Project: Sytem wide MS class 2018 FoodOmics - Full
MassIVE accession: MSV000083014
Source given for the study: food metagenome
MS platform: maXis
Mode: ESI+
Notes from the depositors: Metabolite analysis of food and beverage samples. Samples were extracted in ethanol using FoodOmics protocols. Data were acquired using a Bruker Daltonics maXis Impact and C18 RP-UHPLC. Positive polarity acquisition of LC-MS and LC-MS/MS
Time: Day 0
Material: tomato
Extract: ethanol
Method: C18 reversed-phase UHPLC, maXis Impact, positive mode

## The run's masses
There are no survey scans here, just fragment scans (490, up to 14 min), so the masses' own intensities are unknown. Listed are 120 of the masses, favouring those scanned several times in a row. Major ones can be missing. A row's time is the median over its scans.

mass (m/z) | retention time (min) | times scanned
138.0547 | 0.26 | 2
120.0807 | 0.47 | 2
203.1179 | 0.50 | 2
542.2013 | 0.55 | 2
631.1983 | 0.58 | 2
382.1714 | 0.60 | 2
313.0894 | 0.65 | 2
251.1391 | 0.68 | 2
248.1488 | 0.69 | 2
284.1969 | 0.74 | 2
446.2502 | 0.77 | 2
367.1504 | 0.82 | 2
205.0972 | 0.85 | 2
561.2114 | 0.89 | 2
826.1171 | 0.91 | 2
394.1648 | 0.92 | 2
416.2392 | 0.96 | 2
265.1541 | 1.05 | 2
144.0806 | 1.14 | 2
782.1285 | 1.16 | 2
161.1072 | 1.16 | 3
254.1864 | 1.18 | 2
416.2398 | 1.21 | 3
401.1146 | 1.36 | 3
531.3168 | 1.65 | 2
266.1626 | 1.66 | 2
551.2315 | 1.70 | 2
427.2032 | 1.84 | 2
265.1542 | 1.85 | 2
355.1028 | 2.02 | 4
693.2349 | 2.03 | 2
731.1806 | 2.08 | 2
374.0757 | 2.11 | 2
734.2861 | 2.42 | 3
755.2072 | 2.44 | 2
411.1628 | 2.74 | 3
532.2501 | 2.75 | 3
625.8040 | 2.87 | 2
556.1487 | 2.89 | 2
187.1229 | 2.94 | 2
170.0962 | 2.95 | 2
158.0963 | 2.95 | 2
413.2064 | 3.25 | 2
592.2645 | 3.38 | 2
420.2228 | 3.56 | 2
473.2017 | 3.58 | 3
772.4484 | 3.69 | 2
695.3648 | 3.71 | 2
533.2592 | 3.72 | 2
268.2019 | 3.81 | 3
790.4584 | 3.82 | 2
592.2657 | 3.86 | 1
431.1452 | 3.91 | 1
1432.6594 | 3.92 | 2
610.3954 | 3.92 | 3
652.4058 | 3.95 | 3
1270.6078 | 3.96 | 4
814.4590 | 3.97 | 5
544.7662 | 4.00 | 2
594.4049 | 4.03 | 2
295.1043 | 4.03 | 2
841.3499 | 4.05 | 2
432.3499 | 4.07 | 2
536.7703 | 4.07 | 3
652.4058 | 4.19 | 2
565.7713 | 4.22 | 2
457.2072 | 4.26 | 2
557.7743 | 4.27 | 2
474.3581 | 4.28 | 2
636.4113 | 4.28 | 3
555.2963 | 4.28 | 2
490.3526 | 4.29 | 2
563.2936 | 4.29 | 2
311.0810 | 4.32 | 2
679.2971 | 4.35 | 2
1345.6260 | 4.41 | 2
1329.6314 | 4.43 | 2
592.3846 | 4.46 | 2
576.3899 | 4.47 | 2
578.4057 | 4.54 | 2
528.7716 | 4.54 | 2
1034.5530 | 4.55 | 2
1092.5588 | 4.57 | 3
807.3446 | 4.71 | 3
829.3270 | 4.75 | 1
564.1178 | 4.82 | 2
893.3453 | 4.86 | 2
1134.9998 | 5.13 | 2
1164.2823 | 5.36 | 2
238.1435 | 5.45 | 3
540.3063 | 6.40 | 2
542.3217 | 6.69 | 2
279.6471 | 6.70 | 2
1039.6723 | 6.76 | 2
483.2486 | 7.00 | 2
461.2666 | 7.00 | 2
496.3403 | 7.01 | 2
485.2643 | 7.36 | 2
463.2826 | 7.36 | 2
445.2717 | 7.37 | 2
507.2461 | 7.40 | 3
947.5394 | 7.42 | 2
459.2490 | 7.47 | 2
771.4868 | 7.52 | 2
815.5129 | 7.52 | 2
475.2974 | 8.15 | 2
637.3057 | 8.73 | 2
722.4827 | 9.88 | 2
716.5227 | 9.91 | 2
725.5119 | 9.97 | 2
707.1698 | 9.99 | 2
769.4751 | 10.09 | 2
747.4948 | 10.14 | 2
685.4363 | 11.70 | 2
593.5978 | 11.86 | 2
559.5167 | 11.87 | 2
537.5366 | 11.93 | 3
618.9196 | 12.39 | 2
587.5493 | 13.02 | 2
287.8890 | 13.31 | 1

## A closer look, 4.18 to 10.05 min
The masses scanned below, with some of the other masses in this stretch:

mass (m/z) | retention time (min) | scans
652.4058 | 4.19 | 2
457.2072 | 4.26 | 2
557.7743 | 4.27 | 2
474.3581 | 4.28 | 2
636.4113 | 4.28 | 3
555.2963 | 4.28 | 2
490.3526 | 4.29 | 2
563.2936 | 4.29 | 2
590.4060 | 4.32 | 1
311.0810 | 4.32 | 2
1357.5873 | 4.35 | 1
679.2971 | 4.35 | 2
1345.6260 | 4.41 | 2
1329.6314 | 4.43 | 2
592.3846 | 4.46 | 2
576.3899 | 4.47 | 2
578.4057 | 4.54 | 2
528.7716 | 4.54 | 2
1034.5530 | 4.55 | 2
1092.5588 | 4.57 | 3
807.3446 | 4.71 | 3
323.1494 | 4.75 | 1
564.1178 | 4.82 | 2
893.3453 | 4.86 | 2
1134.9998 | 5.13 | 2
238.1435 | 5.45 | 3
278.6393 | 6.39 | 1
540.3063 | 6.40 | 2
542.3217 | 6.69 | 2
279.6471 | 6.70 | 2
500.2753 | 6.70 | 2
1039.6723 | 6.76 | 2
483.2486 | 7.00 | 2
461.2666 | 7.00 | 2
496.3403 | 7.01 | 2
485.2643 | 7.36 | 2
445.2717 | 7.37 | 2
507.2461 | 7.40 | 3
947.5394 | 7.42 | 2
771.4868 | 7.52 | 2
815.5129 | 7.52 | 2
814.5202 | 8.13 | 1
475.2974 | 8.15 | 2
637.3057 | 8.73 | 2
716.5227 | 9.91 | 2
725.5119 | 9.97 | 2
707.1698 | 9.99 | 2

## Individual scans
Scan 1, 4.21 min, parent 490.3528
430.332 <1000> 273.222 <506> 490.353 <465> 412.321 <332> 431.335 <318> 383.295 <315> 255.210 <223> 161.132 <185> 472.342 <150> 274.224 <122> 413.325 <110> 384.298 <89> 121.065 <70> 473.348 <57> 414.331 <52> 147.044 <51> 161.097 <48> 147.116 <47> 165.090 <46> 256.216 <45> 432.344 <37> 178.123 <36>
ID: C29H48NO5+; most likely C29H47NO5 as [M+H]+. No structure assigned. Class: Steroids and steroid derivatives.
Assigned peaks:
- 121.065 = C8H9O+
- 147.044 = C9H7O2+
- 147.116 = C11H15+
- 161.097 = C11H13O+
- 161.132 = C12H17+
- 165.090 = C10H13O2+
- 255.210 = C19H27+
- 273.222 = C19H29O+
- 383.295 = C26H39O2+
- 412.321 = C27H42NO2+ loss of C2H6O3
- 430.332 = C27H44NO3+ loss of C2H4O2
- 472.342 = C29H46NO4+ loss of H2O
- 490.353 = C29H48NO5+ (precursor)
Ranked candidates for C29H47NO5 [M+H]+:
- CC(=O)OC1CC(CO)CNC12OC1CC3C4CCC5CC(O)CCC5(C)C4CCC3(C)C1C2C (in silico): 0.15
- CC(=O)OC1CCC2(C)C(CCC3C2CCC2(C)C3CC3OC4(NCC(CO)CC4O)C(C)C32)C1 (in silico): 0.03
- something else: 0.82

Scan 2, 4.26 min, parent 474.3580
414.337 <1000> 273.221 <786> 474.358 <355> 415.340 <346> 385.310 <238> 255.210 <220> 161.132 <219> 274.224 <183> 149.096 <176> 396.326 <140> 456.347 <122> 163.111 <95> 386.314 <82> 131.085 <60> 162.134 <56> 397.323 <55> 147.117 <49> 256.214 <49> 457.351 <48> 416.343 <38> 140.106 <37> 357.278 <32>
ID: Ion formula C29H48NO4+; adduct and structure open. Class: Steroids and steroid derivatives.
Assigned peaks:
- 131.085 = C10H11+
- 147.117 = C11H15+
- 149.096 = C10H13O+
- 161.132 = C12H17+
- 163.111 = C11H15O+
- 255.210 = C19H27+
- 273.221 = C19H29O+
- 385.310 = C26H41O2+ loss of C3H7NO2
- 396.326 = C27H42NO+ loss of C2H6O3
- 414.337 = C27H44NO2+ loss of C2H4O2
- 456.347 = C29H46NO3+ loss of H2O
- 474.358 = C29H48NO4+ (precursor)

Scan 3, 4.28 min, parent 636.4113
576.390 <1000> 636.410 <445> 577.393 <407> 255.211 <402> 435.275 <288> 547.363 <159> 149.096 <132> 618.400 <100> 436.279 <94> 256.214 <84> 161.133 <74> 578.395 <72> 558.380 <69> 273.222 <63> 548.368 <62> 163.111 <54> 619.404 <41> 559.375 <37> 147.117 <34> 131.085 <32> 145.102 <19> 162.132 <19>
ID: C35H58NO9+; most likely C35H57NO9 as [M+H]+. No structure assigned.
Assigned peaks:
- 149.096 = C10H13O+
- 161.133 = C12H17+
- 163.111 = C11H15O+
- 255.211 = C19H27+
- 273.222 = C19H29O+
- 435.275 = C25H39O6+
- 547.363 = C32H51O7+ loss of C3H7NO2
- 558.380 = C33H52NO6+ loss of C2H6O3
- 576.390 = C33H54NO7+ loss of C2H4O2
- 618.400 = C35H56NO8+ loss of H2O
- 636.410 = C35H58NO9+ (precursor)
Ranked candidates for C35H57NO9 [M+H]+:
- CC(=O)OC1CC(C)CNC12OC1CC3C4CCC5CC(OC6OC(CO)C(O)C(O)C6O)CCC5(C)C4CCC3(C)C1C2C (in silico): 0.19
- something else: 0.81

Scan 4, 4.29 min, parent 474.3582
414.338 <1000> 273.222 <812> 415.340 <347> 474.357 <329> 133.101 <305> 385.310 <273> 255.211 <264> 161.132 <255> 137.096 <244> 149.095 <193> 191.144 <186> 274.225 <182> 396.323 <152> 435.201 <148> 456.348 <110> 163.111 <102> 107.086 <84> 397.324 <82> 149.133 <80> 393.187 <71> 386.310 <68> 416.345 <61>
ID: Ion formula C29H48NO4+; adduct and structure open. Class: Steroids and steroid derivatives.
Assigned peaks:
- 107.086 = C8H11+
- 133.101 = C10H13+
- 137.096 = C9H13O+
- 149.095 = C10H13O+
- 149.133 = C11H17+
- 161.132 = C12H17+
- 163.111 = C11H15O+
- 255.211 = C19H27+
- 273.222 = C19H29O+
- 385.310 = C26H41O2+ loss of C3H7NO2
- 414.338 = C27H44NO2+ loss of C2H4O2
- 456.348 = C29H46NO3+ loss of H2O
- 474.357 = C29H48NO4+ (precursor)

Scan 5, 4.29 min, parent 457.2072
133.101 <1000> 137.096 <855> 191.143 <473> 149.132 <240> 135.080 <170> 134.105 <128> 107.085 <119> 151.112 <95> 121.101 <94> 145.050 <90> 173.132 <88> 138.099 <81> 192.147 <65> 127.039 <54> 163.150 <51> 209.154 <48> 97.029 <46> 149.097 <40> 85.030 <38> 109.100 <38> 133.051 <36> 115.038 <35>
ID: Ion formula C22H33O10+; adduct and structure open.
Assigned peaks:
- 97.029 = C5H5O2+
- 107.085 = C8H11+
- 121.101 = C9H13+
- 127.039 = C6H7O3+
- 133.101 = C10H13+
- 135.080 = C9H11O+
- 137.096 = C9H13O+
- 145.050 = C6H9O4+
- 149.132 = C11H17+
- 151.112 = C10H15O+
- 173.132 = C13H17+
- 191.143 = C13H19O+

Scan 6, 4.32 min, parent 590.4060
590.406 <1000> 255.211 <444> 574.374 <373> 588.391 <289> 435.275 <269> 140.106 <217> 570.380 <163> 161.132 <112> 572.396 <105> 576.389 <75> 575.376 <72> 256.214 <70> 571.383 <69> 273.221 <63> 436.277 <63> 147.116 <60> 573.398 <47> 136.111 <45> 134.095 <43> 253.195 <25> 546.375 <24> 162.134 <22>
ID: Ion formula probably C34H56NO7+.
Assigned peaks:
- 136.111 = C9H14N+
- 140.106 = C8H14NO+
- 147.116 = C11H15+
- 161.132 = C12H17+
- 253.195 = C19H25+
- 255.211 = C19H27+
- 273.221 = C19H29O+
- 435.275 = C25H39O6+
- 572.396 = C34H54NO6+ loss of H2O
- 574.374 = C33H52NO7+ loss of CH4
- 576.389 = C33H54NO7+ loss of CH2
- 590.406 = C34H56NO7+ (precursor)

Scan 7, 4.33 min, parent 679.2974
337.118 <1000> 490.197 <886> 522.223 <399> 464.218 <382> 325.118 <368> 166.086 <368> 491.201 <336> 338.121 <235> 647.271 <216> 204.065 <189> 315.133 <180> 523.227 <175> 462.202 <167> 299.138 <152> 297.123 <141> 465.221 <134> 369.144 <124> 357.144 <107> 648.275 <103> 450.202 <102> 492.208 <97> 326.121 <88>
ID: [M+H]+ of C35H42N4O10; best candidate, uncertain: Hv-NCC-1, COC(=O)C1C(=O)c2c([nH]c(Cc3[nH]c(C=O)c(C)c3CCO)c2C)C1c1[nH]c(CC2NC(=O)C(C(O)CO)=C2C)c(C)c1CCC(=O)O.
Assigned peaks:
- 166.086 = C9H12NO2+
- 204.065 = C11H10NO3+
- 297.123 = C17H17N2O3+
- 299.138 = C17H19N2O3+
- 315.133 = C17H19N2O4+
- 325.118 = C18H17N2O4+
- 337.118 = C19H17N2O4+
- 357.144 = C19H21N2O5+
- 369.144 = C20H21N2O5+
- 450.202 = C25H28N3O5+
- 462.202 = C26H28N3O5+
- 464.218 = C26H30N3O5+
- 490.197 = C27H28N3O6+
- 522.223 = C28H32N3O7+
- 647.271 = C34H39N4O9+ loss of CH4O
Ranked candidates for C35H42N4O10 [M+H]+:
- Hv-NCC-1, COC(=O)C1C(=O)c2c([nH]c(Cc3[nH]c(C=O)c(C)c3CCO)c2C)C1c1[nH]c(CC2NC(=O)C(C(O)CO)=C2C)c(C)c1CCC(=O)O: 0.69
- something else: 0.31

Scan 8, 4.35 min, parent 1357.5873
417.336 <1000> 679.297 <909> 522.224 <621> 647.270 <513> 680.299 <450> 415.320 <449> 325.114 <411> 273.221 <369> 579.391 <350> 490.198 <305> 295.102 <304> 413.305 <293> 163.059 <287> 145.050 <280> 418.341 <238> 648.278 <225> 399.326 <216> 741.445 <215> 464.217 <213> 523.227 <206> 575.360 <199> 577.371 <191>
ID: Elutes with scan 7, and the two masses fit one molecule, C35H42N4O10, as [M+H]+ there and [2M+H]+ here. The ion is then C70H85N8O20+.

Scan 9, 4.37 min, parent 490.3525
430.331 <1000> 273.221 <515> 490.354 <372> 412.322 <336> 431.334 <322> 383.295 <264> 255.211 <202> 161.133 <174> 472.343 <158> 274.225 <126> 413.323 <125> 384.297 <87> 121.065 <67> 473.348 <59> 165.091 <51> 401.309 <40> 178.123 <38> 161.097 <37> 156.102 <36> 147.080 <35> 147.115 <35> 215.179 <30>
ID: C29H48NO5+; most likely C29H47NO5 as [M+H]+. No structure assigned.
Assigned peaks:
- 121.065 = C8H9O+
- 161.133 = C12H17+
- 165.091 = C10H13O2+
- 255.211 = C19H27+
- 273.221 = C19H29O+
- 383.295 = C26H39O2+
- 412.322 = C27H42NO2+ loss of C2H6O3
- 430.331 = C27H44NO3+ loss of C2H4O2
- 472.343 = C29H46NO4+ loss of H2O
- 490.354 = C29H48NO5+ (precursor)
Ranked candidates for C29H47NO5 [M+H]+:
- CC(=O)OC1CC(CO)CNC12OC1CC3C4CCC5CC(O)CCC5(C)C4CCC3(C)C1C2C (in silico): 0.15
- CC(=O)OC1CCC2(C)C(CCC3C2CCC2(C)C3CC3OC4(NCC(CO)CC4O)C(C)C32)C1 (in silico): 0.03
- something else: 0.82

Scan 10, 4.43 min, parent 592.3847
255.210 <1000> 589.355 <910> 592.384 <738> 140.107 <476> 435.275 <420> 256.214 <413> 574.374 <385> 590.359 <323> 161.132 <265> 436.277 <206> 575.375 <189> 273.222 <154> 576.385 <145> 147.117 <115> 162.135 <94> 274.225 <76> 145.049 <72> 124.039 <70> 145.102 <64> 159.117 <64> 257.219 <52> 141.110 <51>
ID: C33H54NO8+; most likely C33H53NO8 as [M+H]+. No structure assigned.
Assigned peaks:
- 124.039 = C6H6NO2+
- 140.107 = C8H14NO+
- 145.049 = C6H9O4+
- 145.102 = C11H13+
- 147.117 = C11H15+
- 159.117 = C12H15+
- 161.132 = C12H17+
- 255.210 = C19H27+
- 273.222 = C19H29O+
- 435.275 = C25H39O6+
- 574.374 = C33H52NO7+ loss of H2O
- 592.384 = C33H54NO8+ (precursor)
Ranked candidates for C33H53NO8 [M+H]+:
- CC1CNC2(OC3CC4C5CCC6CC(OC7OC(CO)C(O)C(O)C7O)CCC6(C)C5CCC4(C)C3C2C)C(=O)C1 (in silico): 0.11
- CC1CN=C(C(C)C2CCC3C4CC(O)C5CC(OC6OC(CO)C(O)C(O)C6O)CCC5(C)C4CCC23C)CC1=O (in silico): 0.04
- something else: 0.85

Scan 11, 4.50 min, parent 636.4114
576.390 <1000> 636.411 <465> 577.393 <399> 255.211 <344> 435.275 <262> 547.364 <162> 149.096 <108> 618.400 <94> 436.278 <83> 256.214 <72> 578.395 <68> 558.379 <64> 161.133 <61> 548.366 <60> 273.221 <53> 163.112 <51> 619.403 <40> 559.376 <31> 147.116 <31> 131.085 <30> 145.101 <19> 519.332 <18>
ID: C35H58NO9+; most likely C35H57NO9 as [M+H]+. No structure assigned.
Assigned peaks:
- 149.096 = C10H13O+
- 161.133 = C12H17+
- 163.112 = C11H15O+
- 255.211 = C19H27+
- 273.221 = C19H29O+
- 435.275 = C25H39O6+
- 547.364 = C32H51O7+ loss of C3H7NO2
- 558.379 = C33H52NO6+ loss of C2H6O3
- 576.390 = C33H54NO7+ loss of C2H4O2
- 618.400 = C35H56NO8+ loss of H2O
- 636.411 = C35H58NO9+ (precursor)
Ranked candidates for C35H57NO9 [M+H]+:
- CC(=O)OC1CC(C)CNC12OC1CC3C4CCC5CC(OC6OC(CO)C(O)C(O)C6O)CCC5(C)C4CCC3(C)C1C2C (in silico): 0.19
- something else: 0.81

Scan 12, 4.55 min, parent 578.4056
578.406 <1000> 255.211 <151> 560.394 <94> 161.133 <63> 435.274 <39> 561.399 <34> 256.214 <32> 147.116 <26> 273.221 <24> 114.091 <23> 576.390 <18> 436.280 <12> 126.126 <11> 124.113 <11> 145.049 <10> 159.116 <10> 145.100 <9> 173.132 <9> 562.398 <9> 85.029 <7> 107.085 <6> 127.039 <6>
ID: Ion formula C33H56NO7+; adduct and structure open.
Assigned peaks:
- 107.085 = C8H11+
- 114.091 = C6H12NO+
- 124.113 = C8H14N+
- 127.039 = C6H7O3+
- 145.049 = C6H9O4+
- 147.116 = C11H15+
- 159.116 = C12H15+
- 161.133 = C12H17+
- 173.132 = C13H17+
- 255.211 = C19H27+
- 273.221 = C19H29O+
- 435.274 = C25H39O6+
- 560.394 = C33H54NO6+ loss of H2O
- 578.406 = C33H56NO7+ (precursor)

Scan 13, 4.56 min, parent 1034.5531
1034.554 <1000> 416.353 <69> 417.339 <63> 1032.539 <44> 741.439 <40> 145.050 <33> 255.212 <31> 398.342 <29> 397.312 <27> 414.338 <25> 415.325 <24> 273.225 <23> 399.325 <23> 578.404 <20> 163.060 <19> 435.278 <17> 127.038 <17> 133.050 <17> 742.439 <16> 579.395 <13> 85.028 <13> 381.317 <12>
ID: Tomatine, CC1CCC2(NC1)OC1CC3C4CCC5CC(OC6OC(CO)C(OC7OC(CO)C(O)C(OC8OCC(O)C(O)C8O)C7OC7OC(CO)C(O)C(O)C7O)C(O)C6O)CCC5(C)C4CCC3(C)C1C2C or a close isomer (C50H83NO21, [M+H]+).
Assigned peaks:
- 85.028 = C4H5O2+
- 127.038 = C6H7O3+
- 133.050 = C5H9O4+
- 145.050 = C6H9O4+
- 163.060 = C6H11O5+
- 398.342 = C27H44NO+
- 399.325 = C27H43O2+
- 414.338 = C27H44NO2+
- 415.325 = C30H41N+•
- 416.353 = C27H46NO2+
- 417.339 = C30H43N+•
- 435.278 = C28H37NO3+•
- 578.404 = C33H56NO7+
- 741.439 = C39H65O13+
- 742.439 = C38H64NO13+
- 1034.554 = C50H84NO21+ (precursor)
Ranked candidates for C50H83NO21 [M+H]+:
- Tomatine, CC1CCC2(NC1)OC1CC3C4CCC5CC(OC6OC(CO)C(OC7OC(CO)C(O)C(OC8OCC(O)C(O)C8O)C7OC7OC(CO)C(O)C(O)C7O)C(O)C6O)CCC5(C)C4CCC3(C)C1C2C: 0.41
- CC1CCC2(NC1)OC1CC3C4CCC5CC(OC6OC(CO)C(OC7OC(CO)C(OC8OCC(O)C(O)C8O)C(O)C7OC7OC(CO)C(O)C(O)C7O)C(O)C6O)CCC5(C)C4CCC3(C)C1C2C: 0.19
- something else: 0.40

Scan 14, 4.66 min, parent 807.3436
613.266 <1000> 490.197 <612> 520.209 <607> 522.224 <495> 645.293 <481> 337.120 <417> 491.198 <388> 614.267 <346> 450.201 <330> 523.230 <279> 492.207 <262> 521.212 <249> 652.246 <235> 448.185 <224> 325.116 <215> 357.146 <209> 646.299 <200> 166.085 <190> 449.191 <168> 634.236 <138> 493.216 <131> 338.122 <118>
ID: C41H51N4O13+; most likely C41H50N4O13 as [M+H]+. No structure assigned.
Assigned peaks:
- 166.085 = C9H12NO2+
- 325.116 = C18H17N2O4+
- 337.120 = C7H21N4O11+
- 357.146 = C22H19N3O2+•
- 448.185 = C25H26N3O5+
- 449.191 = C22H29N2O8+
- 450.201 = C25H28N3O5+
- 490.197 = C27H28N3O6+
- 491.198 = C19H31N4O11+
- 492.207 = C21H34NO12+
- 493.216 = C24H33N2O9+
- 645.293 = C35H41N4O8+
- 652.246 = C33H38N3O11+
Ranked candidates for C41H50N4O13 [M+H]+:
- C=CC1=C(C)C(Cc2[nH]c(C3c4[nH]c(Cc5[nH]c(C=O)c(C)c5CCOC5OC(CO)C(O)C(O)C5O)c(C)c4C(=O)C3C(=O)OC)c(CCC(=O)O)c2C)NC1=O: 0.50
- something else: 0.50

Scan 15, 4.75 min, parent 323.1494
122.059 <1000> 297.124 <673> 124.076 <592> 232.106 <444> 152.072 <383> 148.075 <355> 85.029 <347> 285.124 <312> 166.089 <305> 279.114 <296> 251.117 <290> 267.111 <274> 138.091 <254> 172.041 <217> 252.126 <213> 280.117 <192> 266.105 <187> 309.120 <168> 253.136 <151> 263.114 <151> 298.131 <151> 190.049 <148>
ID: Small ions: 124.076 C7H10NO+, 85.029 C4H5O2+.

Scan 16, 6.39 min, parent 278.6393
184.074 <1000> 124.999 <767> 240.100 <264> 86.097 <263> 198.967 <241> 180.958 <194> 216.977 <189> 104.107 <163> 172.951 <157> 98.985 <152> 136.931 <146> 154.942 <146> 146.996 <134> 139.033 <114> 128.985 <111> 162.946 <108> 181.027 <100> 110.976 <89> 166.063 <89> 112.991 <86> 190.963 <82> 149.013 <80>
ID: Unassigned.

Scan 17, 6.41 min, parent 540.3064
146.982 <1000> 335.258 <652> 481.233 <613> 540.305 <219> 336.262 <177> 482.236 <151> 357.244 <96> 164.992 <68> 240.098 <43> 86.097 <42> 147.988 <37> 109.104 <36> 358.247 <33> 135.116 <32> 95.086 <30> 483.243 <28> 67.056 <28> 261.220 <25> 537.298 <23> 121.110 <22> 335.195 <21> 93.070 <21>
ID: C26H48NNaO7P+; most likely C26H48NO7P as [M+Na]+. No structure assigned.
Assigned peaks:
- 146.982 = C2H5NaO4P+
- 164.992 = C2H7NaO5P+
- 335.258 = C21H35O3+
- 481.233 = C23H39NaO7P+ loss of C3H9N
- 540.305 = C26H48NNaO7P+ (precursor)

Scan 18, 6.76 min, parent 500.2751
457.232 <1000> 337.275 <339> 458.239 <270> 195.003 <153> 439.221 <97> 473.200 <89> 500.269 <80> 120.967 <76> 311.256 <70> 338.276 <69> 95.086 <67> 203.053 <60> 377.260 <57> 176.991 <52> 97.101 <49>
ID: C23H44NNaO7P+; most likely C23H44NO7P as [M+Na]+. No structure assigned.
Assigned peaks:
- 95.086 = C7H11+
- 97.101 = C7H13+
- 195.003 = C3H9NaO6P+
- 311.256 = C17H36NaO3+
- 439.221 = C21H37NaO6P+ loss of C2H7NO
- 457.232 = C21H39NaO7P+ loss of C2H5N
- 500.269 = C23H44NNaO7P+ (precursor)

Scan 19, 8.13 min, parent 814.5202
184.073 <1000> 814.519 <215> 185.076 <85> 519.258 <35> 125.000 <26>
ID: Ion formula probably C43H77NO11P+.
Assigned peaks:
- 184.073 = C5H15NO4P+
- 814.519 = C43H77NO11P+ (precursor)

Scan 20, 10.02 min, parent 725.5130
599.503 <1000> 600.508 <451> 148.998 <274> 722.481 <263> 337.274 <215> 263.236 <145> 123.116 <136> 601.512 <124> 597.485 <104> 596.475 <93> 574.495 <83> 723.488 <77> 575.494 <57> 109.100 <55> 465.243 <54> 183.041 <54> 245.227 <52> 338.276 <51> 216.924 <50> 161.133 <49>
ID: C41H74O8P+; most likely C41H73O8P as [M+H]+. No structure assigned. Class: Glycerophospholipids.
Assigned peaks:
- 109.100 = C8H13+
- 123.116 = C9H15+
- 161.133 = C12H17+
- 183.041 = C5H12O5P+
- 245.227 = C18H29+
- 263.236 = C18H31O+
- 337.274 = C21H37O3+
- 599.503 = C39H67O4+

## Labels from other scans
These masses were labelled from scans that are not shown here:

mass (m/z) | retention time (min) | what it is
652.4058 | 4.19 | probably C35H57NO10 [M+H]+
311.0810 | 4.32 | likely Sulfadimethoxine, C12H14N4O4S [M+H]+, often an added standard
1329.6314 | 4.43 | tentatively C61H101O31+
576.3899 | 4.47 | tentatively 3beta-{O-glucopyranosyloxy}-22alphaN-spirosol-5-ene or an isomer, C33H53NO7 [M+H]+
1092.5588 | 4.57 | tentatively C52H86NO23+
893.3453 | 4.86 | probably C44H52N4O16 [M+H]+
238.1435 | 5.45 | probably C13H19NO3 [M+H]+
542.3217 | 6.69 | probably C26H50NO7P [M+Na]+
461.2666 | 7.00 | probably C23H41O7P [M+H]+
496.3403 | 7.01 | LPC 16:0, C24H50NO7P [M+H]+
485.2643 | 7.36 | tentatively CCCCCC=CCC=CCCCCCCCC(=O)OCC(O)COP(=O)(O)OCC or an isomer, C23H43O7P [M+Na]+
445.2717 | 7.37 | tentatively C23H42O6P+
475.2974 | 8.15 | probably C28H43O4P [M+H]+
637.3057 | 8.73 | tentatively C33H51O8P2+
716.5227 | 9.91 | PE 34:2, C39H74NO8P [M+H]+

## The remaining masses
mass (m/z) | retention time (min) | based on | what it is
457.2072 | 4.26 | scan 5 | C22H33O10+
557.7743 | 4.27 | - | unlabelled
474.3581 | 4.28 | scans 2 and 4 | C29H48NO4+
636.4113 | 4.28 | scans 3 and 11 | probably C35H57NO9 [M+H]+
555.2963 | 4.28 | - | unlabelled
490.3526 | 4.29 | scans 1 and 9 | probably C29H47NO5 [M+H]+
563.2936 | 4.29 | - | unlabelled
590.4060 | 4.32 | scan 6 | tentatively C34H56NO7+
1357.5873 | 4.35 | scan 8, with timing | probably [2M+H]+ of the molecule that gives 679.2971 (tentatively Hv-NCC-1)
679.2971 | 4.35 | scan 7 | tentatively Hv-NCC-1, C35H42N4O10 [M+H]+
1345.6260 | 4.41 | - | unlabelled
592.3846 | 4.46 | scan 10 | probably C33H53NO8 [M+H]+
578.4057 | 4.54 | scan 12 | C33H56NO7+
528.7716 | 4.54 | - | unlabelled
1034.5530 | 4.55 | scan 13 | Tomatine or an isomer, C50H83NO21 [M+H]+
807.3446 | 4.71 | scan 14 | probably C41H50N4O13 [M+H]+
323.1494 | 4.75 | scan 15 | unlabelled
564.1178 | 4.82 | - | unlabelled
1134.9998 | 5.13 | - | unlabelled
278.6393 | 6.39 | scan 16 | unlabelled
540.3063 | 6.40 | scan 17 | probably C26H48NO7P [M+Na]+
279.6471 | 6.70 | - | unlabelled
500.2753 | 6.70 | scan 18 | probably C23H44NO7P [M+Na]+
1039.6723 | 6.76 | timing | probably [2M+H]+ of the molecule that gives 542.3217 (C26H50NO7P)
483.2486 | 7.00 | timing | probably [M+Na]+ of the molecule that gives 461.2666 (C23H41O7P)
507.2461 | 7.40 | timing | probably [M+2Na-H]+ of the molecule that gives 485.2643 (tentatively CCCCCC=CCC=CCCCCCCCC(=O)OCC(O)COP(=O)(O)OCC or an isomer)
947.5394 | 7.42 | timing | probably [2M+Na]+ of the molecule that gives 485.2643 (tentatively CCCCCC=CCC=CCCCCCCCC(=O)OCC(O)COP(=O)(O)OCC or an isomer)
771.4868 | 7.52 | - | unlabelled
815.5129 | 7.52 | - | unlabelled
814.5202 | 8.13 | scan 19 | tentatively C43H77NO11P+
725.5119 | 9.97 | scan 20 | probably C41H73O8P [M+H]+
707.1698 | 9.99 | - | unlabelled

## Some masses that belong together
- At 4.35 min, 2 masses probably come from one molecule, tentatively Hv-NCC-1 (C35H42N4O10): 679.2971 [M+H]+ and 1357.5873 [2M+H]+.
- At 6.69 min, 2 masses probably come from one molecule, C26H50NO7P: 542.3217 [M+Na]+ and 1039.6723 [2M+H]+.
- At 7.00 min, 2 masses probably come from one molecule, C23H41O7P: 461.2666 [M+H]+ and 483.2486 [M+Na]+.
- At 7.36 min, 3 masses probably come from one molecule, tentatively CCCCCC=CCC=CCCCCCCCC(=O)OCC(O)COP(=O)(O)OCC or an isomer (C23H43O7P): 485.2643 [M+Na]+, 507.2461 [M+2Na-H]+ and 947.5394 [2M+Na]+.